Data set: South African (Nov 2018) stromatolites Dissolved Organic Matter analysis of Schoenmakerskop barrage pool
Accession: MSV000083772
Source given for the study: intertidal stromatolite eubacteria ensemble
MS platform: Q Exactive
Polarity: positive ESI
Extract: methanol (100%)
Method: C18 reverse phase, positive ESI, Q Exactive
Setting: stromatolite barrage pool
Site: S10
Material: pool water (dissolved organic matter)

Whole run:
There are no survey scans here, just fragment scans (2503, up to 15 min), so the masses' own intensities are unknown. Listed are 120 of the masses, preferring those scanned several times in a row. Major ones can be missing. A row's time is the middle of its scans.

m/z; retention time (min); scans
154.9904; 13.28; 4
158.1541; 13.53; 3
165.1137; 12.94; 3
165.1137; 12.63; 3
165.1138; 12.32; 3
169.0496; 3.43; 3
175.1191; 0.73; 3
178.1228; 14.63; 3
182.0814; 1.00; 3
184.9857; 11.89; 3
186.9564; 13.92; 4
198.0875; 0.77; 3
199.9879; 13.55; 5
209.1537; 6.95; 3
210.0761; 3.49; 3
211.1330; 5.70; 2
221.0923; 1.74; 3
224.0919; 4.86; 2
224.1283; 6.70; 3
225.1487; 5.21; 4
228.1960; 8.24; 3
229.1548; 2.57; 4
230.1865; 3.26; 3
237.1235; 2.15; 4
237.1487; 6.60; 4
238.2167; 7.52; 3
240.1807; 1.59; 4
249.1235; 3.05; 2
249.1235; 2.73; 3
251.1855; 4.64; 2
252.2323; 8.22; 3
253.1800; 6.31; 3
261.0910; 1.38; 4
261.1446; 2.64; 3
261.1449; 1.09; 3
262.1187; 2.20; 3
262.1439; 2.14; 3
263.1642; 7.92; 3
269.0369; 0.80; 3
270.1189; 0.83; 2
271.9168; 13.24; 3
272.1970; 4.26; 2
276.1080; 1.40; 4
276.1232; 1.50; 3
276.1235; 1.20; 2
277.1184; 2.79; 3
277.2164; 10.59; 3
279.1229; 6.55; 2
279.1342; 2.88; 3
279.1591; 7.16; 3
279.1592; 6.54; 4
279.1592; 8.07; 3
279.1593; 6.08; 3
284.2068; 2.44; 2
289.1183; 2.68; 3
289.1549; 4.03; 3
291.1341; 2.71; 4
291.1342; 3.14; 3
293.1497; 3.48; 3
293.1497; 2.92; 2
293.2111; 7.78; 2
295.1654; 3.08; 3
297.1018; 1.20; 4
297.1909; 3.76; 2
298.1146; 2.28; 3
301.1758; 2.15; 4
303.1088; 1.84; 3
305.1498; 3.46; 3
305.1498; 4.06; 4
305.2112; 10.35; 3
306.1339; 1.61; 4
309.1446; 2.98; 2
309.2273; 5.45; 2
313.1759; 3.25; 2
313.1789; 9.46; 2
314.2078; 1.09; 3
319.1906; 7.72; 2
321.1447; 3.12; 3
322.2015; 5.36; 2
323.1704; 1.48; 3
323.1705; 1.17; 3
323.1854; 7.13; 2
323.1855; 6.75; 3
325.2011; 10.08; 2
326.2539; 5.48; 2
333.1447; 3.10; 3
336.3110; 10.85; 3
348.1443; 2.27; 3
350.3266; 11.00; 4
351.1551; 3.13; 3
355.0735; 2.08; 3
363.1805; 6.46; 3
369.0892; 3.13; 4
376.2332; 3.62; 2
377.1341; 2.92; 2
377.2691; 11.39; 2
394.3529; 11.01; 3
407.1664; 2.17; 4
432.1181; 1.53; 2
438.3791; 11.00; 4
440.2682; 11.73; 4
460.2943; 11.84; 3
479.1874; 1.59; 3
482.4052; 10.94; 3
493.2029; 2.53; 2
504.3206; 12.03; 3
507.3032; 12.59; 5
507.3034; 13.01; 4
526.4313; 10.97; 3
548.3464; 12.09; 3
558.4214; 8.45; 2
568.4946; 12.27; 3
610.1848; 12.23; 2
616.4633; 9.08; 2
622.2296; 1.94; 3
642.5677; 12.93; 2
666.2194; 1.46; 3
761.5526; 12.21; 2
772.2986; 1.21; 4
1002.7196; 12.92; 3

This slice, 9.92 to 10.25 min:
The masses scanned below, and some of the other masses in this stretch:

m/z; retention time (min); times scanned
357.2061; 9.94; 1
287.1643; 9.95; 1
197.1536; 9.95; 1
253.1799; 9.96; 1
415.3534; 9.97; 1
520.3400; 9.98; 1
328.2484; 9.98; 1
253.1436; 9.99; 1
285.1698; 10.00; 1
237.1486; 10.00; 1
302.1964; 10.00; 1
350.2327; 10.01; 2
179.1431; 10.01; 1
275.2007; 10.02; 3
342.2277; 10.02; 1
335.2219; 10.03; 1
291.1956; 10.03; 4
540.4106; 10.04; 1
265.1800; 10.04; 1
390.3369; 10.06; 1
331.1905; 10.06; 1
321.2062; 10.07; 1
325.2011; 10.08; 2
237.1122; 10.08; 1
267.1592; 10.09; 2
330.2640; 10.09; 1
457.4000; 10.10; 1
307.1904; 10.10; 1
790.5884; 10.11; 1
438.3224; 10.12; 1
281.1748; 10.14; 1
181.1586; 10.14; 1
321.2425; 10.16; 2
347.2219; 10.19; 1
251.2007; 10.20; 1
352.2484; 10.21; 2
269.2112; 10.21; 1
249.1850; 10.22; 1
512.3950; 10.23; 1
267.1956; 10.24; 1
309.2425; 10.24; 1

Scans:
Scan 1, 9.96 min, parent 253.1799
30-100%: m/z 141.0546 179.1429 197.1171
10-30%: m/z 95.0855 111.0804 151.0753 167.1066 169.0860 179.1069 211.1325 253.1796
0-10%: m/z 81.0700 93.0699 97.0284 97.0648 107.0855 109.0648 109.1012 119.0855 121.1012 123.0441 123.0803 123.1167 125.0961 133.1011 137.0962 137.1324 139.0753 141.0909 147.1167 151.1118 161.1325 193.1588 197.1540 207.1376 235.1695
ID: Ion C15H25O3+, likely [M+H]+ of C15H24O3; structure open. (p = 0.94).
Peak assignments: 253.1796 precursor | 235.1695 C15H23O2+ | 211.1325 C12H19O3+ | 207.1376 C13H19O2+ | 197.1540 C12H21O2+ | 197.1171 C11H17O3+ | 193.1588 C13H21O+ | 179.1429 C12H19O+ | 179.1069 C11H15O2+ | 169.0860 C9H13O3+ | 167.1066 C10H15O2+ | 161.1325 C12H17+ | 151.1118 C10H15O+ | 151.0753 C9H11O2+ | 147.1167 C11H15+ | 141.0909 C8H13O2+ | 141.0546 C7H9O3+ | 137.1324 C10H17+ | 137.0962 C9H13O+ | 133.1011 C10H13+ | 123.1167 C9H15+ | 123.0803 C8H11O+ | 123.0441 C7H7O2+ | 119.0855 C9H11+ | 111.0804 C7H11O+ | 109.1012 C8H13+ | 109.0648 C7H9O+ | 107.0855 C8H11+ | 97.0648 C6H9O+ | 97.0284 C5H5O2+ | 95.0855 C7H11+ | 93.0699 C7H9+ | 81.0700 C6H9+

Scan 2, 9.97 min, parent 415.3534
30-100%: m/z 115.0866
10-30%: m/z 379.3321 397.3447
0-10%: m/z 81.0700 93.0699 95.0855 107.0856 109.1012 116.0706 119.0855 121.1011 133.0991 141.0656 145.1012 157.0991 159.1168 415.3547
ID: Ion C23H47N2O4+, likely [M+H]+ of C23H46N2O4; structure open. (p = 0.97).
Peak assignments: 415.3547 precursor | 379.3321 C23H43N2O2+ | 116.0706 C5H10NO2+ | 115.0866 C5H11N2O+ | 95.0855 C7H11+
Possible structures for C23H46N2O4 [M+H]+ (probability): 3-hydroxyoctadecanoyl ornithine, CCCCCCCCCCCCCCCC(O)CC(=O)NC(CCCN)C(=O)O 0.11 | none of these 0.89

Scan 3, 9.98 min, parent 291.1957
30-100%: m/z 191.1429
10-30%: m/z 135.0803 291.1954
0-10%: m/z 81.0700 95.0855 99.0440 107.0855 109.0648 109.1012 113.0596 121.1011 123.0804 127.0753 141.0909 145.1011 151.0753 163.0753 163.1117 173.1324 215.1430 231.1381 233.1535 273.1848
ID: Ion formula C18H27O3+; adduct and structure open. (p = 1.00).
Peak assignments: 291.1954 precursor | 273.1848 C18H25O2+ | 233.1535 C15H21O2+ | 215.1430 C15H19O+ | 191.1429 C13H19O+ | 163.1117 C11H15O+ | 151.0753 C9H11O2+ | 145.1011 C11H13+ | 141.0909 C8H13O2+ | 135.0803 C9H11O+ | 127.0753 C7H11O2+ | 123.0804 C8H11O+ | 109.0648 C7H9O+ | 107.0855 C8H11+ | 99.0440 C5H7O2+

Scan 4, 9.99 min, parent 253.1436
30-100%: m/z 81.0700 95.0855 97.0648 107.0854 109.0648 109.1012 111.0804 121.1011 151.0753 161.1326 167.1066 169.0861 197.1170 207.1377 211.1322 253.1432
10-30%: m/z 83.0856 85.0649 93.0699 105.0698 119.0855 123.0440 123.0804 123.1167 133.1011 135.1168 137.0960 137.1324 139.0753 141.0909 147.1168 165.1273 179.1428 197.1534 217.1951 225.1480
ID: Ion formula C14H21O4+; adduct and structure open. (p = 1.00).
Peak assignments: 253.1432 precursor | 225.1480 C13H21O3+ | 211.1322 C12H19O3+ | 207.1377 C13H19O2+ | 197.1534 C12H21O2+ | 197.1170 C11H17O3+ | 179.1428 C12H19O+ | 169.0861 C9H13O3+ | 167.1066 C10H15O2+ | 165.1273 C11H17O+ | 161.1326 C12H17+ | 151.0753 C9H11O2+ | 147.1168 C11H15+ | 141.0909 C8H13O2+ | 139.0753 C8H11O2+ | 137.1324 C10H17+ | 137.0960 C9H13O+ | 135.1168 C10H15+ | 133.1011 C10H13+ | 123.1167 C9H15+ | 123.0804 C8H11O+ | 123.0440 C7H7O2+ | 119.0855 C9H11+ | 111.0804 C7H11O+ | 109.1012 C8H13+ | 109.0648 C7H9O+ | 107.0854 C8H11+ | 105.0698 C8H9+ | 97.0648 C6H9O+ | 95.0855 C7H11+ | 93.0699 C7H9+ | 85.0649 C5H9O+ | 83.0856 C6H11+ | 81.0700 C6H9+

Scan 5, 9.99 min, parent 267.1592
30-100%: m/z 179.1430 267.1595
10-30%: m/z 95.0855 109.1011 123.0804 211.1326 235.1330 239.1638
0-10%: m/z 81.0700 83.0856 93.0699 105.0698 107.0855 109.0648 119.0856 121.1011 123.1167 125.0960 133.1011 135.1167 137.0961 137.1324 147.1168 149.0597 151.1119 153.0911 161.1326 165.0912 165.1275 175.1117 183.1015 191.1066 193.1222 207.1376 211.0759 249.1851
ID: Ion formula C15H23O4+; adduct and structure open. (p = 1.00).
Peak assignments: 267.1595 precursor | 239.1638 C14H23O3+ | 235.1330 C14H19O3+ | 211.1326 C12H19O3+ | 193.1222 C12H17O2+ | 191.1066 C12H15O2+ | 183.1015 C10H15O3+ | 179.1430 C12H19O+ | 165.1275 C11H17O+ | 149.0597 C9H9O2+ | 147.1168 C11H15+ | 137.1324 C10H17+ | 137.0961 C9H13O+ | 135.1167 C10H15+ | 133.1011 C10H13+ | 123.1167 C9H15+ | 123.0804 C8H11O+ | 119.0856 C9H11+ | 109.1011 C8H13+ | 109.0648 C7H9O+ | 107.0855 C8H11+ | 105.0698 C8H9+ | 95.0855 C7H11+ | 93.0699 C7H9+ | 83.0856 C6H11+ | 81.0700 C6H9+

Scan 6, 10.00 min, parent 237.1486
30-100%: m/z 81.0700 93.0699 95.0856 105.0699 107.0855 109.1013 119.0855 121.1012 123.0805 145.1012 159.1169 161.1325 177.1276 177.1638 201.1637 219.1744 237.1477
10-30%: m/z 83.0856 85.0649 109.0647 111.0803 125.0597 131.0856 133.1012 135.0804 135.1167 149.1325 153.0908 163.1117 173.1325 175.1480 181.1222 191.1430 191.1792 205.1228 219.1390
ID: Ion formula C14H21O3+; adduct and structure open. (p = 1.00).
Peak assignments: 237.1477 precursor | 205.1228 C13H17O2+ | 191.1430 C13H19O+ | 181.1222 C11H17O2+ | 177.1276 C12H17O+ | 175.1480 C13H19+ | 173.1325 C13H17+ | 163.1117 C11H15O+ | 161.1325 C12H17+ | 159.1169 C12H15+ | 153.0908 C9H13O2+ | 149.1325 C11H17+ | 145.1012 C11H13+ | 135.1167 C10H15+ | 135.0804 C9H11O+ | 133.1012 C10H13+ | 131.0856 C10H11+ | 125.0597 C7H9O2+ | 123.0805 C8H11O+ | 119.0855 C9H11+ | 111.0803 C7H11O+ | 109.1013 C8H13+ | 109.0647 C7H9O+ | 107.0855 C8H11+ | 105.0699 C8H9+ | 95.0856 C7H11+ | 93.0699 C7H9+ | 85.0649 C5H9O+ | 83.0856 C6H11+ | 81.0700 C6H9+

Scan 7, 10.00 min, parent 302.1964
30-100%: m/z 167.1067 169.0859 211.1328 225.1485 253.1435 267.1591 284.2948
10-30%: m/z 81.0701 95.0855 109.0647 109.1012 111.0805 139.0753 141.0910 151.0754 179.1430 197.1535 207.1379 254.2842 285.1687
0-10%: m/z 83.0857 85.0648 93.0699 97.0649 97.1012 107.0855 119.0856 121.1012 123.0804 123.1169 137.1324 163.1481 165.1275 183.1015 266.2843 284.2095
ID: Ion C15H28NO5+, likely [M+NH4]+ of C15H24O5; structure open. (p = 0.96).
Peak assignments: 285.1687 C15H25O5+ | 267.1591 C15H23O4+ | 253.1435 C14H21O4+ | 225.1485 C13H21O3+ | 211.1328 C12H19O3+ | 207.1379 C13H19O2+ | 197.1535 C12H21O2+ | 183.1015 C10H15O3+ | 179.1430 C12H19O+ | 169.0859 C9H13O3+ | 167.1067 C10H15O2+ | 165.1275 C11H17O+ | 163.1481 C12H19+ | 151.0754 C9H11O2+ | 141.0910 C8H13O2+ | 139.0753 C8H11O2+ | 137.1324 C10H17+ | 123.1169 C9H15+ | 123.0804 C8H11O+ | 119.0856 C9H11+ | 111.0805 C7H11O+ | 109.1012 C8H13+ | 109.0647 C7H9O+ | 107.0855 C8H11+ | 97.1012 C7H13+ | 97.0649 C6H9O+ | 95.0855 C7H11+ | 93.0699 C7H9+ | 85.0648 C5H9O+ | 83.0857 C6H11+ | 81.0701 C6H9+

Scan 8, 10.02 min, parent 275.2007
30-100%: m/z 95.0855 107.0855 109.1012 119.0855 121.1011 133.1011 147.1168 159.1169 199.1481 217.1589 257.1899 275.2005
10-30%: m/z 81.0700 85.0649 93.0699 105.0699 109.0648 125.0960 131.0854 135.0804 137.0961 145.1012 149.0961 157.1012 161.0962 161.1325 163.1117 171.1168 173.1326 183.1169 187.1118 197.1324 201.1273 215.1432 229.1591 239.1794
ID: Ion formula C18H27O2+; adduct and structure open. (p = 1.00).
Peak assignments: 275.2005 precursor | 257.1899 C18H25O+ | 239.1794 C18H23+ | 229.1591 C16H21O+ | 217.1589 C15H21O+ | 215.1432 C15H19O+ | 201.1273 C14H17O+ | 199.1481 C15H19+ | 197.1324 C15H17+ | 187.1118 C13H15O+ | 173.1326 C13H17+ | 171.1168 C13H15+ | 163.1117 C11H15O+ | 161.1325 C12H17+ | 161.0962 C11H13O+ | 159.1169 C12H15+ | 157.1012 C12H13+ | 149.0961 C10H13O+ | 147.1168 C11H15+ | 145.1012 C11H13+ | 137.0961 C9H13O+ | 135.0804 C9H11O+ | 133.1011 C10H13+ | 131.0854 C10H11+ | 125.0960 C8H13O+ | 119.0855 C9H11+ | 109.1012 C8H13+ | 109.0648 C7H9O+ | 107.0855 C8H11+ | 105.0699 C8H9+ | 95.0855 C7H11+ | 93.0699 C7H9+ | 85.0649 C5H9O+ | 81.0700 C6H9+

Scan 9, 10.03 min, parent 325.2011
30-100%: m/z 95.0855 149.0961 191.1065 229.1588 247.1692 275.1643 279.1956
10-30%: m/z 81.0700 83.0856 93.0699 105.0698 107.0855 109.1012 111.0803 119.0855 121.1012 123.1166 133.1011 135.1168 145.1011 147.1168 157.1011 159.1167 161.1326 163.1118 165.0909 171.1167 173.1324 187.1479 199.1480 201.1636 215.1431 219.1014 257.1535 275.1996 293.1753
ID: Ion formula C18H29O5+; adduct and structure open. (p = 1.00).
Peak assignments: 293.1753 C17H25O4+ | 279.1956 C17H27O3+ | 275.1643 C17H23O3+ | 257.1535 C17H21O2+ | 247.1692 C16H23O2+ | 229.1588 C16H21O+ | 215.1431 C15H19O+ | 201.1636 C15H21+ | 199.1480 C15H19+ | 191.1065 C12H15O2+ | 187.1479 C14H19+ | 173.1324 C13H17+ | 171.1167 C13H15+ | 165.0909 C10H13O2+ | 163.1118 C11H15O+ | 161.1326 C12H17+ | 159.1167 C12H15+ | 157.1011 C12H13+ | 149.0961 C10H13O+ | 147.1168 C11H15+ | 145.1011 C11H13+ | 135.1168 C10H15+ | 133.1011 C10H13+ | 123.1166 C9H15+ | 119.0855 C9H11+ | 111.0803 C7H11O+ | 109.1012 C8H13+ | 107.0855 C8H11+ | 105.0698 C8H9+ | 95.0855 C7H11+ | 93.0699 C7H9+ | 83.0856 C6H11+ | 81.0700 C6H9+

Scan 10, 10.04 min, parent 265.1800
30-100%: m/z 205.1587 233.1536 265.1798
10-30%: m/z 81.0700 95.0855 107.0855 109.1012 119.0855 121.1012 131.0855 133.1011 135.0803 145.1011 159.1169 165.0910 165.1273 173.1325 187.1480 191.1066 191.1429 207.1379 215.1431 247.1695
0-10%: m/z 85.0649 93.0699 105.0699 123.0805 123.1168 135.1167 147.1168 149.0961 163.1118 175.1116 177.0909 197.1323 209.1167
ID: Ion C16H25O3+, likely [M+H]+ of C16H24O3; structure open. (p = 0.87).
Peak assignments: 265.1798 precursor | 247.1695 C16H23O2+ | 233.1536 C15H21O2+ | 215.1431 C15H19O+ | 209.1167 C12H17O3+ | 207.1379 C13H19O2+ | 205.1587 C14H21O+ | 197.1323 C15H17+ | 191.1429 C13H19O+ | 191.1066 C12H15O2+ | 187.1480 C14H19+ | 177.0909 C11H13O2+ | 175.1116 C12H15O+ | 173.1325 C13H17+ | 165.1273 C11H17O+ | 165.0910 C10H13O2+ | 163.1118 C11H15O+ | 159.1169 C12H15+ | 149.0961 C10H13O+ | 147.1168 C11H15+ | 145.1011 C11H13+ | 135.1167 C10H15+ | 135.0803 C9H11O+ | 133.1011 C10H13+ | 131.0855 C10H11+ | 123.1168 C9H15+ | 123.0805 C8H11O+ | 119.0855 C9H11+ | 109.1012 C8H13+ | 107.0855 C8H11+ | 105.0699 C8H9+ | 95.0855 C7H11+ | 93.0699 C7H9+ | 85.0649 C5H9O+ | 81.0700 C6H9+

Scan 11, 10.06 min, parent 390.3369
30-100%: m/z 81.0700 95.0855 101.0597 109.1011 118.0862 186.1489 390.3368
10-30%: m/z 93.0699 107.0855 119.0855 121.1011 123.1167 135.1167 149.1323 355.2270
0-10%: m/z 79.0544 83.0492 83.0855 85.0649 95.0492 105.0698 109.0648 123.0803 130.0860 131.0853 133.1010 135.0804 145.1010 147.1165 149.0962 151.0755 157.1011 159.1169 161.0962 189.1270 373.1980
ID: Ion C25H44NO2+, likely [M+H]+ of C25H43NO2; structure open. (p = 0.89).
Peak assignments: 390.3368 precursor | 189.1270 C13H17O+ | 186.1489 C10H20NO2+ | 161.0962 C11H13O+ | 159.1169 C12H15+ | 157.1011 C12H13+ | 151.0755 C9H11O2+ | 149.1323 C11H17+ | 149.0962 C10H13O+ | 147.1165 C11H15+ | 145.1010 C11H13+ | 135.1167 C10H15+ | 135.0804 C9H11O+ | 133.1010 C10H13+ | 131.0853 C10H11+ | 130.0860 C6H12NO2+ | 123.1167 C9H15+ | 123.0803 C8H11O+ | 119.0855 C9H11+ | 118.0862 C5H12NO2+ | 109.1011 C8H13+ | 109.0648 C7H9O+ | 107.0855 C8H11+ | 105.0698 C8H9+ | 101.0597 C5H9O2+ | 95.0855 C7H11+ | 95.0492 C6H7O+ | 93.0699 C7H9+ | 85.0649 C5H9O+ | 83.0855 C6H11+ | 83.0492 C5H7O+ | 81.0700 C6H9+ | 79.0544 C6H7+

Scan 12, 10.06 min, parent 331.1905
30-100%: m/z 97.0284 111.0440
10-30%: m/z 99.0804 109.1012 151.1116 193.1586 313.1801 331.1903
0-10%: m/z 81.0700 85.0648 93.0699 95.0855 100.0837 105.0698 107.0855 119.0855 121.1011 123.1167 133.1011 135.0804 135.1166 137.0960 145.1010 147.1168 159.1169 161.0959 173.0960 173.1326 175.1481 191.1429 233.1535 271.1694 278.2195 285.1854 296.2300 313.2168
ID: Ion formula C20H27O4+; adduct and structure open. (p = 1.00).
Peak assignments: 331.1903 precursor | 313.1801 C20H25O3+ | 233.1535 C15H21O2+ | 193.1586 C13H21O+ | 191.1429 C13H19O+ | 175.1481 C13H19+ | 159.1169 C12H15+ | 151.1116 C10H15O+ | 147.1168 C11H15+ | 145.1010 C11H13+ | 137.0960 C9H13O+ | 135.0804 C9H11O+ | 133.1011 C10H13+ | 123.1167 C9H15+ | 119.0855 C9H11+ | 111.0440 C6H7O2+ | 109.1012 C8H13+ | 107.0855 C8H11+ | 105.0698 C8H9+ | 99.0804 C6H11O+ | 97.0284 C5H5O2+ | 95.0855 C7H11+ | 93.0699 C7H9+ | 81.0700 C6H9+

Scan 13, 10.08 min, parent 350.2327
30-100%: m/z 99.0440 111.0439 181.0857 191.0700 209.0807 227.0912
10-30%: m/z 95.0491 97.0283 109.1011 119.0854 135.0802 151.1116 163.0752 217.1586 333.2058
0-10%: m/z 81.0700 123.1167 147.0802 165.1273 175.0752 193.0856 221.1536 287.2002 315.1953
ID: Ion C20H32NO4+, likely [M+NH4]+ of C20H28O4; structure open. (p = 0.99).
Peak assignments: 333.2058 C20H29O4+ | 315.1953 C20H27O3+ | 217.1586 C15H21O+ | 209.0807 C11H13O4+ | 193.0856 C11H13O3+ | 191.0700 C11H11O3+ | 181.0857 C10H13O3+ | 175.0752 C11H11O2+ | 165.1273 C11H17O+ | 163.0752 C10H11O2+ | 151.1116 C10H15O+ | 147.0802 C10H11O+ | 135.0802 C9H11O+ | 123.1167 C9H15+ | 119.0854 C9H11+ | 111.0439 C6H7O2+ | 109.1011 C8H13+ | 99.0440 C5H7O2+ | 97.0283 C5H5O2+ | 95.0491 C6H7O+

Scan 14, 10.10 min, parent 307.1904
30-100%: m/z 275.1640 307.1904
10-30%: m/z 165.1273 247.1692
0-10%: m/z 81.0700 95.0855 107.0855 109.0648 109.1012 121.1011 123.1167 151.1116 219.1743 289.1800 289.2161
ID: Ion formula C18H27O4+; adduct and structure open. (p = 0.99).
Peak assignments: 307.1904 precursor | 275.1640 C17H23O3+ | 247.1692 C16H23O2+ | 219.1743 C15H23O+ | 165.1273 C11H17O+ | 151.1116 C10H15O+ | 123.1167 C9H15+ | 109.1012 C8H13+ | 95.0855 C7H11+ | 81.0700 C6H9+

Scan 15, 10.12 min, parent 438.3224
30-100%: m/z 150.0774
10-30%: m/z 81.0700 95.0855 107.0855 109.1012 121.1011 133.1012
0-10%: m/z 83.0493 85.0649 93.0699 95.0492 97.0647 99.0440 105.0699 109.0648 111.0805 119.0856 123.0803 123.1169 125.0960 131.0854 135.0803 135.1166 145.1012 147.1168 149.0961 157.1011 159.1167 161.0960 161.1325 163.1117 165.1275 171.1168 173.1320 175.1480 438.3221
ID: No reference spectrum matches. Ranked ion formulas (unconfirmed): C26H40N5O+, score 0.12. Small ions: 173.1320 C13H17+, 159.1167 C12H15+, 157.1011 C12H13+, 150.0774 C6H8N5+, 149.0961 C10H13O+, 147.1168 C11H15+, 145.1012 C11H13+, 135.1166 C10H15+, 135.0803 C9H11O+, 133.1012 C10H13+, 131.0854 C10H11+, 125.0960 C8H13O+, 123.1169 C9H15+, 123.0803 C8H11O+, 119.0856 C9H11+, 109.1012 C8H13+, 109.0648 C7H9O+, 107.0855 C8H11+, 105.0699 C8H9+, 99.0440 C5H7O2+, 95.0855 C7H11+, 95.0492 C6H7O+, 93.0699 C7H9+, 85.0649 C5H9O+, 81.0700 C6H9+.

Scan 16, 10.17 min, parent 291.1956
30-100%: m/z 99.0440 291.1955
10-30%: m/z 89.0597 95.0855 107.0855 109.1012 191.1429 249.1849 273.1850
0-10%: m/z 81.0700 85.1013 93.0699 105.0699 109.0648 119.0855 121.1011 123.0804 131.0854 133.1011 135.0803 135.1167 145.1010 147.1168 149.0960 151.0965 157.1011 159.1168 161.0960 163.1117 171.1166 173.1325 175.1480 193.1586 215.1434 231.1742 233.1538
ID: Ion formula C18H27O3+; adduct and structure open. (p = 1.00).
Peak assignments: 291.1955 precursor | 273.1850 C18H25O2+ | 249.1849 C16H25O2+ | 233.1538 C15H21O2+ | 231.1742 C16H23O+ | 215.1434 C15H19O+ | 193.1586 C13H21O+ | 191.1429 C13H19O+ | 175.1480 C13H19+ | 173.1325 C13H17+ | 171.1166 C13H15+ | 163.1117 C11H15O+ | 161.0960 C11H13O+ | 159.1168 C12H15+ | 157.1011 C12H13+ | 149.0960 C10H13O+ | 147.1168 C11H15+ | 145.1010 C11H13+ | 135.1167 C10H15+ | 135.0803 C9H11O+ | 133.1011 C10H13+ | 131.0854 C10H11+ | 123.0804 C8H11O+ | 119.0855 C9H11+ | 109.1012 C8H13+ | 109.0648 C7H9O+ | 107.0855 C8H11+ | 105.0699 C8H9+ | 99.0440 C5H7O2+ | 95.0855 C7H11+ | 93.0699 C7H9+ | 85.1013 C6H13+ | 81.0700 C6H9+

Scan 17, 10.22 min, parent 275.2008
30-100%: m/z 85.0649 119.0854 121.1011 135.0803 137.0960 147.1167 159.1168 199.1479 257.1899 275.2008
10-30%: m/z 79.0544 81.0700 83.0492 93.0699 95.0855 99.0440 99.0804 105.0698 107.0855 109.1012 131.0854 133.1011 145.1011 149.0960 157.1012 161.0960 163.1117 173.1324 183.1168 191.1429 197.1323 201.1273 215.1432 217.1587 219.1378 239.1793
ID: Ion formula C18H27O2+; adduct and structure open. (p = 1.00).
Peak assignments: 275.2008 precursor | 257.1899 C18H25O+ | 239.1793 C18H23+ | 219.1378 C14H19O2+ | 217.1587 C15H21O+ | 215.1432 C15H19O+ | 201.1273 C14H17O+ | 199.1479 C15H19+ | 197.1323 C15H17+ | 191.1429 C13H19O+ | 173.1324 C13H17+ | 163.1117 C11H15O+ | 161.0960 C11H13O+ | 159.1168 C12H15+ | 157.1012 C12H13+ | 149.0960 C10H13O+ | 147.1167 C11H15+ | 145.1011 C11H13+ | 137.0960 C9H13O+ | 135.0803 C9H11O+ | 133.1011 C10H13+ | 131.0854 C10H11+ | 119.0854 C9H11+ | 109.1012 C8H13+ | 107.0855 C8H11+ | 105.0698 C8H9+ | 99.0804 C6H11O+ | 99.0440 C5H7O2+ | 95.0855 C7H11+ | 93.0699 C7H9+ | 85.0649 C5H9O+ | 83.0492 C5H7O+ | 81.0700 C6H9+ | 79.0544 C6H7+

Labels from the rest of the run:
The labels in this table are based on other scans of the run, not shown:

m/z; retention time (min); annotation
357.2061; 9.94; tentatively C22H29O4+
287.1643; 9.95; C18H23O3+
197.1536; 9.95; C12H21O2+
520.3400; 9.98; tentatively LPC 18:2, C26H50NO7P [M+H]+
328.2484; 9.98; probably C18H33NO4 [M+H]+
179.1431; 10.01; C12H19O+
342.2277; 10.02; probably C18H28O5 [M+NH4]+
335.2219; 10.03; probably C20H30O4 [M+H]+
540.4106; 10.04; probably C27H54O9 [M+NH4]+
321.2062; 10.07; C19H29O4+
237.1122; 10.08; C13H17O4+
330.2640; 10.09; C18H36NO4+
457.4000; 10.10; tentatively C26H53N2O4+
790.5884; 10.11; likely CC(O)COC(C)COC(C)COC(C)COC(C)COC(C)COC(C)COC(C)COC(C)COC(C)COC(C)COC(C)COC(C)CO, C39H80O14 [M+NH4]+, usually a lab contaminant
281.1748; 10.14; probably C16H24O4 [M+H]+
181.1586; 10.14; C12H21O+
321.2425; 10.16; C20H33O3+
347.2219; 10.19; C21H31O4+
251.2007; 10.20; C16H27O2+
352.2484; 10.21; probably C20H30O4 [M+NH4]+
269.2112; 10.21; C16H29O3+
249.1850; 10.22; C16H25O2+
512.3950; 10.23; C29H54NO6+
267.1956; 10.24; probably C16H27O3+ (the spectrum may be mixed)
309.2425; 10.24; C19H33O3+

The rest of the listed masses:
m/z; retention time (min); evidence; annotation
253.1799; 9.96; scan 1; probably C15H24O3 [M+H]+
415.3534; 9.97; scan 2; probably C23H46N2O4 [M+H]+
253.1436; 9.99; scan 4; C14H21O4+
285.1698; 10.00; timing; probably [M+H]+ of the molecule that gives 302.1964 (C15H24O5)
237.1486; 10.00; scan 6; C14H21O3+
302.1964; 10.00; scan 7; probably C15H24O5 [M+NH4]+
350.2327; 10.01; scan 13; probably C20H28O4 [M+NH4]+
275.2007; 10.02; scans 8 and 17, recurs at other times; C18H27O2+ (perhaps background, or a peak's tail)
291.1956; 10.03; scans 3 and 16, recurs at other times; C18H27O3+ (perhaps background, or a peak's tail)
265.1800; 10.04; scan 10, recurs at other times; probably C16H24O3 [M+H]+ (perhaps background, or a peak's tail)
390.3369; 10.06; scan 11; probably C25H43NO2 [M+H]+
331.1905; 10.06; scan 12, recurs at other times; C20H27O4+ (perhaps background, or a peak's tail)
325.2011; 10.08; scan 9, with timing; probably [M+H]+ of the molecule that gives 342.2277 (C18H28O5)
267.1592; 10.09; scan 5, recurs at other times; C15H23O4+ (perhaps background, or a peak's tail)
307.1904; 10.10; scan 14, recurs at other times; C18H27O4+ (perhaps background, or a peak's tail)
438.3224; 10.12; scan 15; unlabelled

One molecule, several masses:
- At 10.00 min, 2 masses probably come from one molecule, C15H24O5: 302.1964 [M+NH4]+ and 285.1698 [M+H]+.
- At 10.02 min, 2 masses probably come from one molecule, C18H28O5: 342.2277 [M+NH4]+ and 325.2011 [M+H]+.